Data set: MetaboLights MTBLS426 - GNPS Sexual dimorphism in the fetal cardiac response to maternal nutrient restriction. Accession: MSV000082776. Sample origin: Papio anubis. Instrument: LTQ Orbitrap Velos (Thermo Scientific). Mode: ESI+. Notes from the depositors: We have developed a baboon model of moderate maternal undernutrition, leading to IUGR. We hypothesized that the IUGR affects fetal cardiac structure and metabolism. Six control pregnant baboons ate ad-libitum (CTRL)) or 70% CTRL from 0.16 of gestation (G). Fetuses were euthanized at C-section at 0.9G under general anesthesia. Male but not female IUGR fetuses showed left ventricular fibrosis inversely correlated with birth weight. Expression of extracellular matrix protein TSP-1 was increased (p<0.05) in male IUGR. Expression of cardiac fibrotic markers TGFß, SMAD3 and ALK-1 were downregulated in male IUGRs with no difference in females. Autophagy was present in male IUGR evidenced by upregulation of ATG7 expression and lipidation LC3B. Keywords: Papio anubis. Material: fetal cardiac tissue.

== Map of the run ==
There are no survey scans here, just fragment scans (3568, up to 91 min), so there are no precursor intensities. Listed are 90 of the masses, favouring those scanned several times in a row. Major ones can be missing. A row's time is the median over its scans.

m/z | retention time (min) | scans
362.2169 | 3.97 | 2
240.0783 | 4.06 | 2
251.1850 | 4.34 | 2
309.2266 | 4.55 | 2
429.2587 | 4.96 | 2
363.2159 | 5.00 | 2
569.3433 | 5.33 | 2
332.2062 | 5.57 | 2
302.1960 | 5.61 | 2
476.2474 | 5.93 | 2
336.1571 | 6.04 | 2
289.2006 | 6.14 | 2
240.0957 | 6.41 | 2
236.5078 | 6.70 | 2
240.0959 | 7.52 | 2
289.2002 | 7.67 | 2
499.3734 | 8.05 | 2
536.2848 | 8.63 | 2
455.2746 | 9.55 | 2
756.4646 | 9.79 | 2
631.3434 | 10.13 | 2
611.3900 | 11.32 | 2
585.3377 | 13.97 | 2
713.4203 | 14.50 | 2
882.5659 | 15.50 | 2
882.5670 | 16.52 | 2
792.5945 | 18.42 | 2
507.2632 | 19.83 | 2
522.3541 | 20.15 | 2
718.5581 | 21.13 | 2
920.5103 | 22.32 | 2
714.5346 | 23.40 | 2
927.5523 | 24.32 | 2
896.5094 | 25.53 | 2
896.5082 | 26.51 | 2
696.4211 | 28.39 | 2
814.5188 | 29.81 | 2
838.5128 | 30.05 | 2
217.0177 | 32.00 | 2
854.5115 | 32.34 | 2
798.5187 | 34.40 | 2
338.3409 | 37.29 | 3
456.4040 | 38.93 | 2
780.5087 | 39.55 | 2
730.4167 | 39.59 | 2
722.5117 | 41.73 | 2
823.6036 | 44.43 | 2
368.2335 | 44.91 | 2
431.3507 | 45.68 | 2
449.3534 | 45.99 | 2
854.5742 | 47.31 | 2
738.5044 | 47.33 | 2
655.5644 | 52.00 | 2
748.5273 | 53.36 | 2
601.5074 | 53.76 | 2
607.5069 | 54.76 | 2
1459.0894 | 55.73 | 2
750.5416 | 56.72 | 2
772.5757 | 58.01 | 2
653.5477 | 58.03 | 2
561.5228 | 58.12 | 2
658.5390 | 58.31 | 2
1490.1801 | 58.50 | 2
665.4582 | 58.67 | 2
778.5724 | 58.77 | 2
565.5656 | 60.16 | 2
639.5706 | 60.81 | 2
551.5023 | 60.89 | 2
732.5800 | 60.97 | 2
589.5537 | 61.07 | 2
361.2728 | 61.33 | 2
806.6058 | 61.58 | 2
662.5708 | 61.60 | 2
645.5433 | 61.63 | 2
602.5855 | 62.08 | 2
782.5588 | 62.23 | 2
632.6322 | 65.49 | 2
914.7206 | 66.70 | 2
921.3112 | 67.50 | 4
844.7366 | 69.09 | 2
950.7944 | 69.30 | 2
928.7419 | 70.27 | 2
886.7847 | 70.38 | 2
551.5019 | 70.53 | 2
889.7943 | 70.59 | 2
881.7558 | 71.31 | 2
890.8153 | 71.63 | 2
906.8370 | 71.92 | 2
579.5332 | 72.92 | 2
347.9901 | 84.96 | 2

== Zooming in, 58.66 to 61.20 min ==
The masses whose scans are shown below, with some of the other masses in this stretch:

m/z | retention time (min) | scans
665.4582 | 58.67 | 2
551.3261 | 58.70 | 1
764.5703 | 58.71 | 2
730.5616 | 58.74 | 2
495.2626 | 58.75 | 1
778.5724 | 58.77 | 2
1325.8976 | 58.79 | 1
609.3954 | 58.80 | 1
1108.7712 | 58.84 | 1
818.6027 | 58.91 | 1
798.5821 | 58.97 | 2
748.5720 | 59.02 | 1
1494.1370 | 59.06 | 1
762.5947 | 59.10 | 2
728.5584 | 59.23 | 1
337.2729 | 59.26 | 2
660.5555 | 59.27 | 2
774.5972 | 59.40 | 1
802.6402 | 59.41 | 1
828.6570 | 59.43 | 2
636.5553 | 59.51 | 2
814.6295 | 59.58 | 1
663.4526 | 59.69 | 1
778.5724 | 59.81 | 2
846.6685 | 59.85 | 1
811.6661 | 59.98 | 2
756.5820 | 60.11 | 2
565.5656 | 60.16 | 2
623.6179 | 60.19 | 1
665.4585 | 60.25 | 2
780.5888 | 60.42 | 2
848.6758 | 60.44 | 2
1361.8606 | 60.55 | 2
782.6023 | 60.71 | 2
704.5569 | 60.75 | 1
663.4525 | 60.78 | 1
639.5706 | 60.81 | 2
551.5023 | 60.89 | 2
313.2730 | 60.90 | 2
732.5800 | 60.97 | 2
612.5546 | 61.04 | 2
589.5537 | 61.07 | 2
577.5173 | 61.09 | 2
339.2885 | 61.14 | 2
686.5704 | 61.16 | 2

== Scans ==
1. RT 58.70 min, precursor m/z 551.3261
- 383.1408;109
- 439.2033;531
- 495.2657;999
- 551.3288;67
Likely formula C34H47O4P ([M+H]+, ion C34H48O4P+). Confidence 0.75.
Peak formulas, by exact mass: 551.3288 precursor | 495.2657 C30H40O4P+ loss of C4H8 | 439.2033 C26H32O4P+ loss of C8H16 | 383.1408 C22H24O4P+ loss of C12H24
Chance of each structure for C34H47O4P [M+H]+: bis(2,4-ditert-butylphenyl) phenyl phosphate, CC(C)(C)c1ccc(OP(=O)(Oc2ccccc2)Oc2ccc(C(C)(C)C)cc2C(C)(C)C)c(C(C)(C)C)c1, p=0.28 | CC(C)(C)c1ccc(OP(=O)(Oc2ccc(C(C)(C)C)cc2)Oc2ccc(C(C)(C)C)cc2C(C)(C)C)cc1 (in silico), p=0.03 | not listed, p=0.69

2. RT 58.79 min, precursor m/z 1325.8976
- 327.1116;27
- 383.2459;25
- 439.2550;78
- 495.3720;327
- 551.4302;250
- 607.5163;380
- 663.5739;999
Tentative composition C84H127O8P2+. This ion alone may not settle the call. Some main peaks are unassigned, so the spectrum may be mixed.

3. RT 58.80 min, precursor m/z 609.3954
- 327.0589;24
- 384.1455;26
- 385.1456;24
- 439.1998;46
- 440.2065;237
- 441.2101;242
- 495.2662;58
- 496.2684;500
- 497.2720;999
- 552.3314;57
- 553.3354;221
Tentative composition C38H56O4P+. The selected precursor is its M+2 isotope peak.

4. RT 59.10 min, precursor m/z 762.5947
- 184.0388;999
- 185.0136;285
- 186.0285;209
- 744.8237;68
Likely formula C42H84NO8P ([M+H]+, ion C42H85NO8P+). Confidence 0.93. Likely class: Glycerophospholipids. A better scan would help confirm this.
Peak formulas, by exact mass: 184.0388 C11H6NO2+

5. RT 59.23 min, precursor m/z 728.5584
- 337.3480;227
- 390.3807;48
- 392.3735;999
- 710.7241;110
Tentative composition C41H79NO7P+. A better scan would help confirm this. Some main peaks are unassigned, so the spectrum may be mixed.

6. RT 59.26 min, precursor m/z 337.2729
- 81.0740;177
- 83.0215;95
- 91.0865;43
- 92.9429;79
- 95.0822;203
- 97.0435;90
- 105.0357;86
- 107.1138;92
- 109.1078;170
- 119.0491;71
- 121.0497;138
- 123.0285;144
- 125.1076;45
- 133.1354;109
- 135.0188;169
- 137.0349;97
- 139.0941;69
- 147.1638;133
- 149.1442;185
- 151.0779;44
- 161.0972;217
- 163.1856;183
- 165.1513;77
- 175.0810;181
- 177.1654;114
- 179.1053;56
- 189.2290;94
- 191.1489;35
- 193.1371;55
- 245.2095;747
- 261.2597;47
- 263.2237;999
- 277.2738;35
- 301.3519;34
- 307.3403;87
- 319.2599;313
Tentative composition C21H37O3+. Some main peaks are unassigned, so the spectrum may be mixed.

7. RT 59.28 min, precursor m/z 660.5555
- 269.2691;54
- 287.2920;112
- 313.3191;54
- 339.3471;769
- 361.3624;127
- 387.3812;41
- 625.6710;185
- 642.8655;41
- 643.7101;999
The ion is C41H74NO5+. A better scan would help confirm this. Some main peaks are unassigned, so the spectrum may be mixed.

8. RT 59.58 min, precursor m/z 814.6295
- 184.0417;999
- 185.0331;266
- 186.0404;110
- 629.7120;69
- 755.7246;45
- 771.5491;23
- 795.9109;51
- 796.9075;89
Tentative composition C46H89NO8P+. Some main peaks are unassigned, so the spectrum may be mixed.

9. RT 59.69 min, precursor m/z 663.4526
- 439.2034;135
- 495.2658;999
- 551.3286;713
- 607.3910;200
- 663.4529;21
[M+H]+ of C42H63O4P, probably Tris(2,4-di-tert-butylphenyl)phosphate, CC(C)(C)c1ccc(OP(=O)(Oc2ccc(C(C)(C)C)cc2C(C)(C)C)Oc2ccc(C(C)(C)C)cc2C(C)(C)C)c(C(C)(C)C)c1. Confidence 0.80. Likely class: Organic phosphoric acids and derivatives.
Peak formulas, by exact mass: 663.4529 precursor | 607.3910 C38H56O4P+ loss of C4H8 | 551.3286 C34H48O4P+ loss of C8H16 | 495.2658 C30H40O4P+ loss of C12H24 | 439.2034 C26H32O4P+
Chance of each structure for C42H63O4P [M+H]+: Tris(2,4-di-tert-butylphenyl)phosphate, CC(C)(C)c1ccc(OP(=O)(Oc2ccc(C(C)(C)C)cc2C(C)(C)C)Oc2ccc(C(C)(C)C)cc2C(C)(C)C)c(C(C)(C)C)c1, p=0.80 | tris(3,5-ditert-butylphenyl) phosphate, CC(C)(C)c1cc(OP(=O)(Oc2cc(C(C)(C)C)cc(C(C)(C)C)c2)Oc2cc(C(C)(C)C)cc(C(C)(C)C)c2)cc(C(C)(C)C)c1, p=0.04 | not listed, p=0.16

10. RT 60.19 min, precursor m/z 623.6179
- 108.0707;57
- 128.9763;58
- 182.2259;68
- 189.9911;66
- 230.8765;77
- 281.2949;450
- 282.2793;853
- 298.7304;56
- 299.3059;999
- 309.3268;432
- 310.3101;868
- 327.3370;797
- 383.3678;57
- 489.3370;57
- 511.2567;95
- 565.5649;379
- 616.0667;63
Ranked ion formulas (unconfirmed): C38H79N4O2+ 0.34. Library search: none.

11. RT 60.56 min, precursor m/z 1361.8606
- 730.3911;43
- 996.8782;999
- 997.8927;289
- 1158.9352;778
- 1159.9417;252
Tentatively CCCCCCCCCCCCCC=CC(O)C(COC1OC(CO)C(OC2OC(CO)C(OC3OC(CO)C(O)C(O)C3NC(C)=O)C(OC3OC(CO)C(O)C(O)C3O)C2O)C(O)C1O)NC(=O)CCCCCCCCCCCCCCCCCCCCCCC or a related isomer (C68H126N2O23, [M+Na]+). A better scan would help confirm this. Confidence 0.51.

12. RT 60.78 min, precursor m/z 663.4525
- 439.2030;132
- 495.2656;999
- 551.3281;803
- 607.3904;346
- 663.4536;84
[M+H]+ of C42H63O4P, probably Tris(2,4-di-tert-butylphenyl)phosphate, CC(C)(C)c1ccc(OP(=O)(Oc2ccc(C(C)(C)C)cc2C(C)(C)C)Oc2ccc(C(C)(C)C)cc2C(C)(C)C)c(C(C)(C)C)c1. Confidence 0.80. Likely class: Organic phosphoric acids and derivatives.
Peak formulas, by exact mass: 663.4536 precursor | 607.3904 C38H56O4P+ loss of C4H8 | 551.3281 C34H48O4P+ loss of C8H16 | 495.2656 C30H40O4P+ loss of C12H24 | 439.2030 C26H32O4P+
Chance of each structure for C42H63O4P [M+H]+: Tris(2,4-di-tert-butylphenyl)phosphate, CC(C)(C)c1ccc(OP(=O)(Oc2ccc(C(C)(C)C)cc2C(C)(C)C)Oc2ccc(C(C)(C)C)cc2C(C)(C)C)c(C(C)(C)C)c1, p=0.80 | tris(3,5-ditert-butylphenyl) phosphate, CC(C)(C)c1cc(OP(=O)(Oc2cc(C(C)(C)C)cc(C(C)(C)C)c2)Oc2cc(C(C)(C)C)cc(C(C)(C)C)c2)cc(C(C)(C)C)c1, p=0.04 | not listed, p=0.16

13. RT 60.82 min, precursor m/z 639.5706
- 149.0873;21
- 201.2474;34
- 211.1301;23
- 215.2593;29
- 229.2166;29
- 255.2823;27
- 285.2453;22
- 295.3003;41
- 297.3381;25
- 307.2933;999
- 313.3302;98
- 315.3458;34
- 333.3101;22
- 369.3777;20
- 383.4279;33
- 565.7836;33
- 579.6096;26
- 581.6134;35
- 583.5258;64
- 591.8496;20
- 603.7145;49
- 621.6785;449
Tentative composition C43H75O3+. A better scan would help confirm this. Some main peaks are unassigned, so the spectrum may be mixed.

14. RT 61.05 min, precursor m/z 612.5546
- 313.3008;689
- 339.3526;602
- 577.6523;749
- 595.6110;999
Tentative composition C37H74NO5+. Some main peaks are unassigned, so the spectrum may be mixed.

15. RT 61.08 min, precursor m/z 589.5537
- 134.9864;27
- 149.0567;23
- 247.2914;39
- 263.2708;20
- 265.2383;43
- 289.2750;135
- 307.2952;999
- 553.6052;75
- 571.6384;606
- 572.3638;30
The ion is C39H73O3+. A better scan would help confirm this. Some main peaks are unassigned, so the spectrum may be mixed.

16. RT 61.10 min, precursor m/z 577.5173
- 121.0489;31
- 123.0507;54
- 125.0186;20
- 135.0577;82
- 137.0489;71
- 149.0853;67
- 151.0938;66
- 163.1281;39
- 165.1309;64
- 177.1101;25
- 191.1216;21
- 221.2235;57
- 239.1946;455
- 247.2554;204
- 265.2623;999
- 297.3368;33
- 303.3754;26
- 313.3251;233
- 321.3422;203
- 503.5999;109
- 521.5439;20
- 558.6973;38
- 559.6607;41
The ion is C37H69O4+. A better scan would help confirm this. Some main peaks are unassigned, so the spectrum may be mixed.

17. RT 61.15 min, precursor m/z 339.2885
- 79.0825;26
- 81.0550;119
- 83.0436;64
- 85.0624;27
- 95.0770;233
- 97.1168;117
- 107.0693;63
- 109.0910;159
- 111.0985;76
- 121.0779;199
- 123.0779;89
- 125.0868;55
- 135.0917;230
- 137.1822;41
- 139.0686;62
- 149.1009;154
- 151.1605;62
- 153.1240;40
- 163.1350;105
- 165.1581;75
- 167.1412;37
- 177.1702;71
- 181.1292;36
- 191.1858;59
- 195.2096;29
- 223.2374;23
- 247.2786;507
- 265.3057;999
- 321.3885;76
The ion is C21H39O3+. A better scan would help confirm this. Some main peaks are unassigned, so the spectrum may be mixed.

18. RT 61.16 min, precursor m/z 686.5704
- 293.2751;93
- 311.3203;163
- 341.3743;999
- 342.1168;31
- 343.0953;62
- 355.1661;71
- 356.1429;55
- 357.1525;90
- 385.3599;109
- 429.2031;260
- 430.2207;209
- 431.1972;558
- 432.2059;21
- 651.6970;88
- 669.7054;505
The ion is C43H76NO5+. A better scan would help confirm this. Some main peaks are unassigned, so the spectrum may be mixed.

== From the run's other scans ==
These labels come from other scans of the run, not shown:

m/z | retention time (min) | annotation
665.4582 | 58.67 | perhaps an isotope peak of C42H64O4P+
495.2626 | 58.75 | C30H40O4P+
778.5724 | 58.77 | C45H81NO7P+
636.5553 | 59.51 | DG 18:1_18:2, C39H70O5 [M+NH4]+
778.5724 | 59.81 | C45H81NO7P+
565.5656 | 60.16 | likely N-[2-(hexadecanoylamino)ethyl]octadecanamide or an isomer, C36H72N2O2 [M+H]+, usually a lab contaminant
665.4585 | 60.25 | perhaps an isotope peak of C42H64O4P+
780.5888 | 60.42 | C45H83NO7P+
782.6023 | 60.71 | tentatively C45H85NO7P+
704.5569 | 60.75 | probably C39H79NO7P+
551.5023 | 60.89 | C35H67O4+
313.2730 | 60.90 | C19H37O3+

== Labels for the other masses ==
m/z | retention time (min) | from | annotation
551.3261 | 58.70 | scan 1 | probably C34H47O4P [M+H]+
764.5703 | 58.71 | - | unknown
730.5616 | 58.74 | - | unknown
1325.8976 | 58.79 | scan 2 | tentatively C84H127O8P2+ (the spectrum may be mixed)
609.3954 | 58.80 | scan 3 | perhaps an isotope peak of C38H56O4P+
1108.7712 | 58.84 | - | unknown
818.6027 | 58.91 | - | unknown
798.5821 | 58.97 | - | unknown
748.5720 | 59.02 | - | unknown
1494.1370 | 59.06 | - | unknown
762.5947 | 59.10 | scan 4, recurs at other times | probably C42H84NO8P [M+H]+ (perhaps background, or a peak's tail)
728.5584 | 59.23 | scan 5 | tentatively C41H79NO7P+ (the spectrum may be mixed)
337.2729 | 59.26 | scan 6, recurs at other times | tentatively C21H37O3+ (the spectrum may be mixed) (perhaps background, or a peak's tail)
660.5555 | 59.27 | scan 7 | probably C41H74NO5+ (the spectrum may be mixed)
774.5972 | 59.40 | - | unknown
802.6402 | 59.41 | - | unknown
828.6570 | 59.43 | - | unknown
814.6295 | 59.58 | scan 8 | tentatively C46H89NO8P+ (the spectrum may be mixed)
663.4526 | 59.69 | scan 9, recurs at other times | likely Tris(2,4-di-tert-butylphenyl)phosphate, C42H63O4P [M+H]+, usually a lab contaminant (perhaps background, or a peak's tail)
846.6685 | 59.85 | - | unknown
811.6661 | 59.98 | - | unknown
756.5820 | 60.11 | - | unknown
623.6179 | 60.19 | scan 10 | unknown
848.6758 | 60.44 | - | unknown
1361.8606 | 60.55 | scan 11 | tentatively CCCCCCCCCCCCCC=CC(O)C(COC1OC(CO)C(OC2OC(CO)C(OC3OC(CO)C(O)C(O)C3NC(C)=O)C(OC3OC(CO)C(O)C(O)C3O)C2O)C(O)C1O)NC(=O)CCCCCCCCCCCCCCCCCCCCCCC or an isomer, C68H126N2O23 [M+Na]+
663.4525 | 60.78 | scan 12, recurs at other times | likely Tris(2,4-di-tert-butylphenyl)phosphate, C42H63O4P [M+H]+, usually a lab contaminant (perhaps background, or a peak's tail)
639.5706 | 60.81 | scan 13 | tentatively C43H75O3+ (the spectrum may be mixed)
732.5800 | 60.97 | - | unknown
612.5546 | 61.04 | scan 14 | tentatively C37H74NO5+ (the spectrum may be mixed)
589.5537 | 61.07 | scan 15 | probably C39H73O3+ (the spectrum may be mixed)
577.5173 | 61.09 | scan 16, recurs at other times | probably C37H69O4+ (the spectrum may be mixed) (perhaps background, or a peak's tail)
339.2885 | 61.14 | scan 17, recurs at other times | probably C21H39O3+ (the spectrum may be mixed) (perhaps background, or a peak's tail)
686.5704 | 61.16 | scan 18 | probably C43H76NO5+ (the spectrum may be mixed)